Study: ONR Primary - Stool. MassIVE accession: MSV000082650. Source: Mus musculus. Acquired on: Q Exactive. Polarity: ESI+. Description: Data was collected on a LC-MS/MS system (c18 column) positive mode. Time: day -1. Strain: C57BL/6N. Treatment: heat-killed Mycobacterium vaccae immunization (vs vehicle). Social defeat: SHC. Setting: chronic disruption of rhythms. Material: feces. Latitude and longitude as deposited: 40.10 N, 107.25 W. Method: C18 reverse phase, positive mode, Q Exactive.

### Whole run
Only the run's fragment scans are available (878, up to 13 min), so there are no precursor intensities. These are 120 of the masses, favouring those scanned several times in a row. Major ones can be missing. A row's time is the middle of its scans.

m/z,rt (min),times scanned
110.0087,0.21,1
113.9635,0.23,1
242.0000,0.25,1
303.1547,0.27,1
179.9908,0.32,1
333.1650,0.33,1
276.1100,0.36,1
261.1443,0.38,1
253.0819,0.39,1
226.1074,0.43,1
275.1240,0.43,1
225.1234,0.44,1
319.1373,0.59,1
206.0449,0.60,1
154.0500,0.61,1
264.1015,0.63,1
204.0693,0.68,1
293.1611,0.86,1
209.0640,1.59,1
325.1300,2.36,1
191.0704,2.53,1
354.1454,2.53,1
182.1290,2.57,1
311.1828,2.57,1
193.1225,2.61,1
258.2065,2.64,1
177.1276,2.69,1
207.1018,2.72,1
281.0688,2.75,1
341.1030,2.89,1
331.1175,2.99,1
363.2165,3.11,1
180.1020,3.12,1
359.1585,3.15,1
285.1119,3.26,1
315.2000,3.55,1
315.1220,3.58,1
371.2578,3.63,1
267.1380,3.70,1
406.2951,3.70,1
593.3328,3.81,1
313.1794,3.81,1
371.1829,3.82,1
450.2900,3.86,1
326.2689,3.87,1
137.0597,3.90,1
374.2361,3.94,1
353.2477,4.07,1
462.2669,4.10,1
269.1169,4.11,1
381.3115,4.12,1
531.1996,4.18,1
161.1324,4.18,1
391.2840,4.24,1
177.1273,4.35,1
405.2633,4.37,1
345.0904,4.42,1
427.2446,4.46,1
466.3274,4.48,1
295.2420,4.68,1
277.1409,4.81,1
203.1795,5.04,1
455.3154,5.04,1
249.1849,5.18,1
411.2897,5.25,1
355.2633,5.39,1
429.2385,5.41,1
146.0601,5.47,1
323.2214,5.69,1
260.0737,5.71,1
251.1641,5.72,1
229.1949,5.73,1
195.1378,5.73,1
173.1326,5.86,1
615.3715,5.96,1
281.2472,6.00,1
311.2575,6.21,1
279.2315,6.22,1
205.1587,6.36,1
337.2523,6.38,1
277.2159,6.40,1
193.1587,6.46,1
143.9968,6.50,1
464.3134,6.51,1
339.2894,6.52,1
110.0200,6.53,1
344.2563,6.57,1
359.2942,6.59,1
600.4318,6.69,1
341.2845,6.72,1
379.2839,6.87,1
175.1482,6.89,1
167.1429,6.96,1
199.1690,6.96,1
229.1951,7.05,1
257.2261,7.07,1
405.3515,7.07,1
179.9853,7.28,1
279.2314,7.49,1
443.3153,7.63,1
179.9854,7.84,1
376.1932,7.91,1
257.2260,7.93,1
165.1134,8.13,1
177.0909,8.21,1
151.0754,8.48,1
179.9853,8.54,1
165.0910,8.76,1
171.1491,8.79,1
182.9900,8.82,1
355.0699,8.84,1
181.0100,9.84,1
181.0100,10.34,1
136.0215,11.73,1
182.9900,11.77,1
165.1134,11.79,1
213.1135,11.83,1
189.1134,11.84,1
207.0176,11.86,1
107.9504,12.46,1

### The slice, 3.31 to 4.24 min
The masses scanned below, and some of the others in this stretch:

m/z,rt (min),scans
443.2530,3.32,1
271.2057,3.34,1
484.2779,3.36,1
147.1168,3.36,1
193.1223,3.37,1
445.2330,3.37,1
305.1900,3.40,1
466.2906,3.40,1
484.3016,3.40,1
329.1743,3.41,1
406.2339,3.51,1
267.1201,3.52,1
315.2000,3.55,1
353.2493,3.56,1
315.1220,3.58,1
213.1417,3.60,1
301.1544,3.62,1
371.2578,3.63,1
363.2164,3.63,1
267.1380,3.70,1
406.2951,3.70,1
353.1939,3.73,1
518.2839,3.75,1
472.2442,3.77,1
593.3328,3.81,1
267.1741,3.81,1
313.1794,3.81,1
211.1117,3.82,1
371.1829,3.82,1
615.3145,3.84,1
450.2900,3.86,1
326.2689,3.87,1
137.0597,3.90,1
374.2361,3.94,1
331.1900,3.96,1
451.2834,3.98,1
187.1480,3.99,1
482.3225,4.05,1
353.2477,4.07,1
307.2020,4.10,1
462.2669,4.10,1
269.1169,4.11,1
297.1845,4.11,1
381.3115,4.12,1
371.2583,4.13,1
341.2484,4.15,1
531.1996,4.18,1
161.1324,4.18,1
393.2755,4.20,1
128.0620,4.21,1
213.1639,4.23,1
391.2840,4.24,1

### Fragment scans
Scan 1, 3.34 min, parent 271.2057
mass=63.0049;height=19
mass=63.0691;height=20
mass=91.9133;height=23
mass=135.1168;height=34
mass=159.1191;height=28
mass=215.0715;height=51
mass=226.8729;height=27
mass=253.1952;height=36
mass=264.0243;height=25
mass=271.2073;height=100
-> Best ion formula, uncertain: C19H27O+.

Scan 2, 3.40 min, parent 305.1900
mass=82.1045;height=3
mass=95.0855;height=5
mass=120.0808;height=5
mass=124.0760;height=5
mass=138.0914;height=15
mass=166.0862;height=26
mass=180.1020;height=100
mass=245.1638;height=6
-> Fragments with one fitting formula: 95.0855 C7H11+. No formula scored well. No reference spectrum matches.

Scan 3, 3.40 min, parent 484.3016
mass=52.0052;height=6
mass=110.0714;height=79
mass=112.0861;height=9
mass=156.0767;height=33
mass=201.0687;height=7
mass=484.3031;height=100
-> Best ion formula, uncertain: C24H42N3O7+. Another ion of the same compound would help confirm this. Estimated probability 0.66.
Peak formulas, by exact mass:
- 110.0714 = C5H8N3+
- 112.0861 = C5H10N3+
- 156.0767 = C6H10N3O2+
- 484.3031 = C24H42N3O7+ (precursor)

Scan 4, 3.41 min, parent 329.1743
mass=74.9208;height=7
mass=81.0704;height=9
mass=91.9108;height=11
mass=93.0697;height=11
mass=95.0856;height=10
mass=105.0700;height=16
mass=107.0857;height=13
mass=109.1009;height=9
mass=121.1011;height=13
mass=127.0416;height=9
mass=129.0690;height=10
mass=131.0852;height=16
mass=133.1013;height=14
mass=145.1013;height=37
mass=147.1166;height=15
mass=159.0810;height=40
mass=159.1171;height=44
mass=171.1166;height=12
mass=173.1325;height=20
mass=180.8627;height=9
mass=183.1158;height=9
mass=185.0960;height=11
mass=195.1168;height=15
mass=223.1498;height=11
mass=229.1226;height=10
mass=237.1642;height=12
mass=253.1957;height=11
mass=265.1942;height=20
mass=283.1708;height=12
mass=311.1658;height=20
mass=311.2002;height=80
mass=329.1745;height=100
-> Ion formula C20H25O4+; adduct and structure open. Estimated probability 0.99.
Peak formulas, by exact mass:
- 81.0704 = C6H9+
- 93.0697 = C7H9+
- 95.0856 = C7H11+
- 105.0700 = C8H9+
- 107.0857 = C8H11+
- 109.1009 = C8H13+
- 121.1011 = C9H13+
- 129.0690 = C10H9+
- 131.0852 = C10H11+
- 133.1013 = C10H13+
- 145.1013 = C11H13+
- 147.1166 = C11H15+
- 159.0810 = C11H11O+
- 159.1171 = C12H15+
- 171.1166 = C13H15+
- 173.1325 = C13H17+
- 185.0960 = C13H13O+
- 195.1168 = C15H15+
- 229.1226 = C15H17O2+
- 237.1642 = C18H21+ loss of C2H4O4
- 311.1658 = C20H23O3+ loss of H2O
- 329.1745 = C20H25O4+ (precursor)
Structure candidates for C20H24O4 [M+H]+, most likely first:
- Crocetin, CC(C=CC=C(C)C(=O)O)=CC=CC=C(C)C=CC=C(C)C(=O)O (23%)
- something else (77%)

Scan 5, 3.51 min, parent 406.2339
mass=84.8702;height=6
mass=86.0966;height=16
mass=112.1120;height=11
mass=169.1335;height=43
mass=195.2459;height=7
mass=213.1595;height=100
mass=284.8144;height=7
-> C21H32N3O5+; most likely C21H31N3O5 as [M+H]+. No structure assigned. This scan alone may not settle the call. Estimated probability 0.90.
Peak formulas, by exact mass:
- 86.0966 = C5H12N+
- 112.1120 = C7H14N+
- 169.1335 = C9H17N2O+
- 213.1595 = C11H21N2O2+

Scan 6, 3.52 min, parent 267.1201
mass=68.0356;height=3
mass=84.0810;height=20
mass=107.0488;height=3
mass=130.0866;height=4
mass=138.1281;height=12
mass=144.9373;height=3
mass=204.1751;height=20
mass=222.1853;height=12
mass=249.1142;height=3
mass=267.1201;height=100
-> Fragments with one fitting formula: 130.0866 C6H12NO2+, 84.0810 C5H10N+. No formula scored well. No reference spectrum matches.

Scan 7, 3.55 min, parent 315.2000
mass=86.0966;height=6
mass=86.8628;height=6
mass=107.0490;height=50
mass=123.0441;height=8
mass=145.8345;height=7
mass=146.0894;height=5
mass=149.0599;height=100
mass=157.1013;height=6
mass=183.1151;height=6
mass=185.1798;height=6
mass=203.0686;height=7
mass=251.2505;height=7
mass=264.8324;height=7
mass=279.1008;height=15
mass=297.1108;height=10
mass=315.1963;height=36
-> Fragments with one fitting formula: 107.0490 C7H7O+, 86.0966 C5H12N+. No formula scored well. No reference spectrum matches.

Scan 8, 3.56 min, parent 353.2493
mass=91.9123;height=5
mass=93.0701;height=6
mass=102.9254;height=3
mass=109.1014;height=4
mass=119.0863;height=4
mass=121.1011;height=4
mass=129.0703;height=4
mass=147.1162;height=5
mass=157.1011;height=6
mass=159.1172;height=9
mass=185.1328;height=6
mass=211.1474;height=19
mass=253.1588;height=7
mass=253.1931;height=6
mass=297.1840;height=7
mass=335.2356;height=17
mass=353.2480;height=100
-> Fragments with one fitting formula: 159.1172 C12H15+, 157.1011 C12H13+, 147.1162 C11H15+, 129.0703 C10H9+, 121.1011 C9H13+, 119.0863 C9H11+, 109.1014 C8H13+, 93.0701 C7H9+. No formula scored well. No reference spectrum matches.

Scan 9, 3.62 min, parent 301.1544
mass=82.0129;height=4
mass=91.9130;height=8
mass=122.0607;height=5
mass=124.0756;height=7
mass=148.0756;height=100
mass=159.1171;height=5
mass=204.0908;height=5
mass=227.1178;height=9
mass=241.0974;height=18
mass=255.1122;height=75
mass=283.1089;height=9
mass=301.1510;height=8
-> Ion formula C17H21N2O3+; adduct and structure open. This scan alone may not settle the call. Estimated probability 0.96.
Peak formulas, by exact mass:
- 122.0607 = C7H8NO+
- 124.0756 = C7H10NO+
- 148.0756 = C9H10NO+
- 159.1171 = C12H15+
- 227.1178 = C14H15N2O+ loss of C3H6O2
- 241.0974 = C14H13N2O2+ loss of C3H8O
- 255.1122 = C15H15N2O2+ loss of C2H6O

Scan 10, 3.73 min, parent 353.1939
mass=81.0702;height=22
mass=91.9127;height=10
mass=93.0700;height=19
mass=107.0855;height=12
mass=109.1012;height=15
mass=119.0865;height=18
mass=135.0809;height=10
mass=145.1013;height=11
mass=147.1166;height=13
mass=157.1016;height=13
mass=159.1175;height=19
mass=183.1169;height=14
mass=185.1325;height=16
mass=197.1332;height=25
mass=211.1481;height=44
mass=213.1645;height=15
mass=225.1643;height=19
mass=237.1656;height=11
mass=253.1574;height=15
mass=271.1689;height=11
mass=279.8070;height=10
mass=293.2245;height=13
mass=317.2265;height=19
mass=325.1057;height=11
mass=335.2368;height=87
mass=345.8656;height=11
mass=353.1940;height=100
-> Fragments with one fitting formula: 159.1175 C12H15+, 157.1016 C12H13+, 147.1166 C11H15+, 145.1013 C11H13+, 135.0809 C9H11O+, 109.1012 C8H13+, 107.0855 C8H11+, 93.0700 C7H9+, 81.0702 C6H9+. No formula scored well. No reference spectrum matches.

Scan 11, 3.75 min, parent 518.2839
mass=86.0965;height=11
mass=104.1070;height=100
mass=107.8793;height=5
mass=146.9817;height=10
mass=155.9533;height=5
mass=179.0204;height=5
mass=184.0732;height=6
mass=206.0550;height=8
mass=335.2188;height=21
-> C23H46NNaO8P+; most likely C23H46NO8P as [M+Na]+. No structure assigned. Estimated probability 0.80. Likely class: Glycerophospholipids.
Peak formulas, by exact mass:
- 86.0965 = C5H12N+
- 104.1070 = C5H14NO+
- 146.9817 = C2H5NaO4P+
- 206.0550 = C5H14NNaO4P+
- 335.2188 = C18H32NaO4+

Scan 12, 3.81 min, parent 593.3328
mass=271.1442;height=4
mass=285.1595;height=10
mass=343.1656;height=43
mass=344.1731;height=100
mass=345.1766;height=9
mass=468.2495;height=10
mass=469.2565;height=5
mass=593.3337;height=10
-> C33H45N4O6+; most likely C33H44N4O6 as [M+H]+. No structure assigned. Estimated probability 0.74. Likely class: Tetrapyrroles and derivatives.
Peak formulas, by exact mass:
- 285.1595 = C17H21N2O2+
- 343.1656 = C19H23N2O4+
- 344.1731 = C19H24N2O4+•
- 468.2495 = C26H34N3O5+
- 593.3337 = C33H45N4O6+ (precursor)
Structure candidates for C33H44N4O6 [M+H]+, most likely first:
- CCC1=C(C)C(Cc2[nH]c(C=C3N=C(CC4NC(=O)C(C)C4CC)C(C)=C3CCC(=O)O)c(CCC(=O)O)c2C)NC1=O (in silico) (16%)
- something else (84%)

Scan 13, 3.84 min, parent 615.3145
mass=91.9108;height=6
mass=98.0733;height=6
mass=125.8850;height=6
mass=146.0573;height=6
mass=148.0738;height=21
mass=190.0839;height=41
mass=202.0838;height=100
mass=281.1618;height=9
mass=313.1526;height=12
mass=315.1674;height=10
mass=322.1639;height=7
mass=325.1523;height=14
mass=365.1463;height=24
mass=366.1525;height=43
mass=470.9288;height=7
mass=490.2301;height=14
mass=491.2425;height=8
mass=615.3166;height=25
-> Elutes with scan 12, and together they fit one molecule, C33H44N4O6, as [M+H]+ there and [M+Na]+ here. Tentatively Urobilinogen, CCC1=C(C)C(Cc2[nH]c(Cc3[nH]c(CC4NC(=O)C(C)=C4CC)c(C)c3CCC(=O)O)c(CCC(=O)O)c2C)NC1=O (C33H44N4O6, [M+Na]+). Estimated probability 0.69. Likely class: Tetrapyrroles and derivatives.
Peak formulas, by exact mass:
- 146.0573 = C7H9NNaO+
- 148.0738 = C7H11NNaO+
- 190.0839 = C9H13NNaO2+
- 202.0838 = C10H13NNaO2+
- 313.1526 = C16H22N2NaO3+
- 490.2301 = C26H33N3NaO5+
- 615.3166 = C33H44N4NaO6+ (precursor)
Structure candidates for C33H44N4O6 [M+Na]+, most likely first:
- Urobilinogen, CCC1=C(C)C(Cc2[nH]c(Cc3[nH]c(CC4NC(=O)C(C)=C4CC)c(C)c3CCC(=O)O)c(CCC(=O)O)c2C)NC1=O (69%)
- CCC1=C(C)C(Cc2[nH]c(Cc3[nH]c(CC4NC(=O)C(CC)=C4C)c(C)c3CCC(=O)O)c(CCC(=O)O)c2C)NC1=O (8%)
- something else (23%)

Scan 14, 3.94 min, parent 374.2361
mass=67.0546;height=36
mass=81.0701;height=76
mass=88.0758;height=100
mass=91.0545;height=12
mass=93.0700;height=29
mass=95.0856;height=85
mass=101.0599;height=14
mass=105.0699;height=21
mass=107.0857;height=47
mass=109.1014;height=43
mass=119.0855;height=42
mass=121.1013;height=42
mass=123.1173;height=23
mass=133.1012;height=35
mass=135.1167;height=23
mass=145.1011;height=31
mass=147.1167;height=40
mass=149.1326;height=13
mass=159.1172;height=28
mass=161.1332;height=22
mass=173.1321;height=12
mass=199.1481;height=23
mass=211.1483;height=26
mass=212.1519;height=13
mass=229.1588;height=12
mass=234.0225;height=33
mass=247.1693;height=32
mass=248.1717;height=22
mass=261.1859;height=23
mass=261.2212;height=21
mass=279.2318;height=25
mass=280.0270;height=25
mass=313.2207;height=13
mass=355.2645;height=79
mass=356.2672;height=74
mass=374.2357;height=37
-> Fragments with one fitting formula: 173.1321 C13H17+, 161.1332 C12H17+, 159.1172 C12H15+, 149.1326 C11H17+, 147.1167 C11H15+, 145.1011 C11H13+, 135.1167 C10H15+, 133.1012 C10H13+, 123.1173 C9H15+, 121.1013 C9H13+, 119.0855 C9H11+, 109.1014 C8H13+, 107.0857 C8H11+, 105.0699 C8H9+, 101.0599 C5H9O2+, 95.0856 C7H11+, 93.0700 C7H9+, 91.0545 C7H7+, 88.0758 C4H10NO+, 81.0701 C6H9+, 67.0546 C5H7+. No formula scored well. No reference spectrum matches.

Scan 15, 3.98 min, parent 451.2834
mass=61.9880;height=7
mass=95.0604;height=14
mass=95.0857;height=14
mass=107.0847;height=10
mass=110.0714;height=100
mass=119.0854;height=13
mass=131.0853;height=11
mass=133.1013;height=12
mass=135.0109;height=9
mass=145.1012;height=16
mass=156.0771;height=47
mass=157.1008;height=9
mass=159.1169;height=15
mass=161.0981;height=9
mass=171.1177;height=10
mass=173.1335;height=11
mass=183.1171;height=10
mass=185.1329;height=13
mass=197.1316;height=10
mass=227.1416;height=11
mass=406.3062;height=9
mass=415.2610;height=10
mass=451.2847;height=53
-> Fragments with one fitting formula: 171.1177 C13H15+, 159.1169 C12H15+, 157.1008 C12H13+, 156.0771 C6H10N3O2+, 145.1012 C11H13+, 133.1013 C10H13+, 131.0853 C10H11+, 119.0854 C9H11+, 110.0714 C5H8N3+, 95.0857 C7H11+, 95.0604 C5H7N2+. No formula scored well. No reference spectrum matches.

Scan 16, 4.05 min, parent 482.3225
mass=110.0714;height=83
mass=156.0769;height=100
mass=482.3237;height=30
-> Best ion formula, uncertain: C25H44N3O6+. This scan alone may not settle the call. Estimated probability 0.85.
Peak formulas, by exact mass:
- 110.0714 = C5H8N3+
- 156.0769 = C6H10N3O2+
- 482.3237 = C25H44N3O6+ (precursor)

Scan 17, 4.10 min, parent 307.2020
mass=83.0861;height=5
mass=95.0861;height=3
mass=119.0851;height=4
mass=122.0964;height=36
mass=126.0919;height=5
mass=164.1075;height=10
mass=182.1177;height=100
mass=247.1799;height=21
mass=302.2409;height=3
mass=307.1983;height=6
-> Best ion formula, uncertain: C17H27N2O3+. Estimated probability 0.51.
Peak formulas, by exact mass:
- 83.0861 = C6H11+
- 122.0964 = C8H12N+
- 126.0919 = C7H12NO+
- 164.1075 = C10H14NO+
- 182.1177 = C10H16NO2+
- 247.1799 = C15H23N2O+ loss of C2H4O2
- 307.1983 = C17H27N2O3+ (precursor)

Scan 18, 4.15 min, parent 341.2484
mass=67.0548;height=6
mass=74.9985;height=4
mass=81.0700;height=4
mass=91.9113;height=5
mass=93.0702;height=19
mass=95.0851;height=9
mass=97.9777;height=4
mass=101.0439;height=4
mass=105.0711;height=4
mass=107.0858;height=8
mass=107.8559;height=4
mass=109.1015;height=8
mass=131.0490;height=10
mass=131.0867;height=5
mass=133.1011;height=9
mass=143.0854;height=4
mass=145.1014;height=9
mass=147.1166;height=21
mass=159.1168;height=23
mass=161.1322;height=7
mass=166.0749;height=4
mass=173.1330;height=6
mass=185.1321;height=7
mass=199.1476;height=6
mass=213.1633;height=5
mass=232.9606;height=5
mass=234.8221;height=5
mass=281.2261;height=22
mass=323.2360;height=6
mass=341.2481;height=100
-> Best ion formula, uncertain: C23H33O2+. Estimated probability 0.86.
Peak formulas, by exact mass:
- 67.0548 = C5H7+
- 81.0700 = C6H9+
- 93.0702 = C7H9+
- 95.0851 = C7H11+
- 107.0858 = C8H11+
- 109.1015 = C8H13+
- 131.0490 = C9H7O+
- 133.1011 = C10H13+
- 143.0854 = C11H11+
- 145.1014 = C11H13+
- 147.1166 = C11H15+
- 159.1168 = C12H15+
- 161.1322 = C12H17+
- 173.1330 = C13H17+
- 185.1321 = C14H17+
- 199.1476 = C15H19+
- 213.1633 = C16H21+
- 281.2261 = C21H29+ loss of C2H4O2
- 323.2360 = C23H31O+ loss of H2O
- 341.2481 = C23H33O2+ (precursor)
Structure candidates, most likely first:
- Nor-3k, 7a-COOH, CC(CC(=O)O)C1CCC2C3C(O)CC4CC(=O)CCC4(C)C3CCC12C as [M+H-2H2O]+ (26%)
- C=CC1=CCC2C3CC=C4CC(OC(C)=O)CCC4(C)C3CCC12C as [M+H]+ (15%)
- CC(CC(=O)O)C1CCC2C3CC(O)C4CC(=O)CCC4(C)C3CCC12C as [M+H-2H2O]+ (12%)
- Pregnenolone acetate, CC(=O)OC1CCC2(C)C(=CCC3C2CCC2(C)C(C(C)=O)CCC32)C1 as [M+H-H2O]+ (9%)
- C=C1CC2(C)CCC3C(CC=C4CC(OC(C)=O)CCC43C)C2C1=C as [M+H]+ (3%)
- something else (35%)

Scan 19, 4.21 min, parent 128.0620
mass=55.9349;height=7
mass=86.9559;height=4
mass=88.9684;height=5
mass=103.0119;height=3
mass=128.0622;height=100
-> Likely inorganic or metal-containing ion. This scan alone may not settle the call. Estimated probability 0.78.

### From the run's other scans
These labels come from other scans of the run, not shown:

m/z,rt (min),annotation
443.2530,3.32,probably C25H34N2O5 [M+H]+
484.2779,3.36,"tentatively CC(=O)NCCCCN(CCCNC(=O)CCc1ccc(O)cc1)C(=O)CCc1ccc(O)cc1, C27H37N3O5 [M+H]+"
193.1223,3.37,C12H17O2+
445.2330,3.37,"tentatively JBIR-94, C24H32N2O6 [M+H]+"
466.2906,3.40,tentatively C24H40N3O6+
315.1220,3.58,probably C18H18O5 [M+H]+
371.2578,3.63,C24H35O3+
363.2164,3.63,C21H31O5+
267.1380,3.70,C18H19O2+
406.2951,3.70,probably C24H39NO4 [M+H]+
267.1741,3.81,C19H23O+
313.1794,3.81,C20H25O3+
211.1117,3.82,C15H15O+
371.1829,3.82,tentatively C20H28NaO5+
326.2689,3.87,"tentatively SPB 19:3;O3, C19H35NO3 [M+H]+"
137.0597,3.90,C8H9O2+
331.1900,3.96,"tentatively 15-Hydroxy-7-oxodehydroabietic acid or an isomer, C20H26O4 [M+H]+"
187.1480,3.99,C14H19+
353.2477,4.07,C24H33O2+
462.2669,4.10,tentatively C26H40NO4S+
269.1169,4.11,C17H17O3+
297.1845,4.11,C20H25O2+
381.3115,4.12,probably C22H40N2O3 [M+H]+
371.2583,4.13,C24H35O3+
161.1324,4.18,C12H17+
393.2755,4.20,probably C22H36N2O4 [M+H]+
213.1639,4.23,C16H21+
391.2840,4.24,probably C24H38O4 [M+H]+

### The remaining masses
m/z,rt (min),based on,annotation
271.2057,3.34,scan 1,tentatively C19H27O+
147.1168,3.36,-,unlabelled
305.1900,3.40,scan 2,unlabelled
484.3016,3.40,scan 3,tentatively C24H42N3O7+
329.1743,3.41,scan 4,C20H25O4+
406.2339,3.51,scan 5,probably C21H31N3O5 [M+H]+
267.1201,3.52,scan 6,unlabelled
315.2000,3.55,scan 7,unlabelled
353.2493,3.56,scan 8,unlabelled
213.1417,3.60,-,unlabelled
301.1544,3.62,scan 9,probably C17H21N2O3+
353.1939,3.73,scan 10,unlabelled
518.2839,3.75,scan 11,probably C23H46NO8P [M+Na]+
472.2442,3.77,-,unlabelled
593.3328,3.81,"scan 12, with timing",probably [M+H]+ of the molecule that gives 615.3145 (tentatively Urobilinogen)
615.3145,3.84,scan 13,"tentatively Urobilinogen, C33H44N4O6 [M+Na]+"
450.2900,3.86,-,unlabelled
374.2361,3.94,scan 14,unlabelled
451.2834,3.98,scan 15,unlabelled
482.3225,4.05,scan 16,tentatively C25H44N3O6+
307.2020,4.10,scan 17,tentatively C17H27N2O3+
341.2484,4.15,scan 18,tentatively C23H33O2+
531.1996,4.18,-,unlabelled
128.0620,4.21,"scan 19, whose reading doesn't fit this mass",unlabelled

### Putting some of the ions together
- At 3.84 min, 2 masses probably come from one molecule, tentatively Urobilinogen (C33H44N4O6): 615.3145 [M+Na]+ and 593.3328 [M+H]+.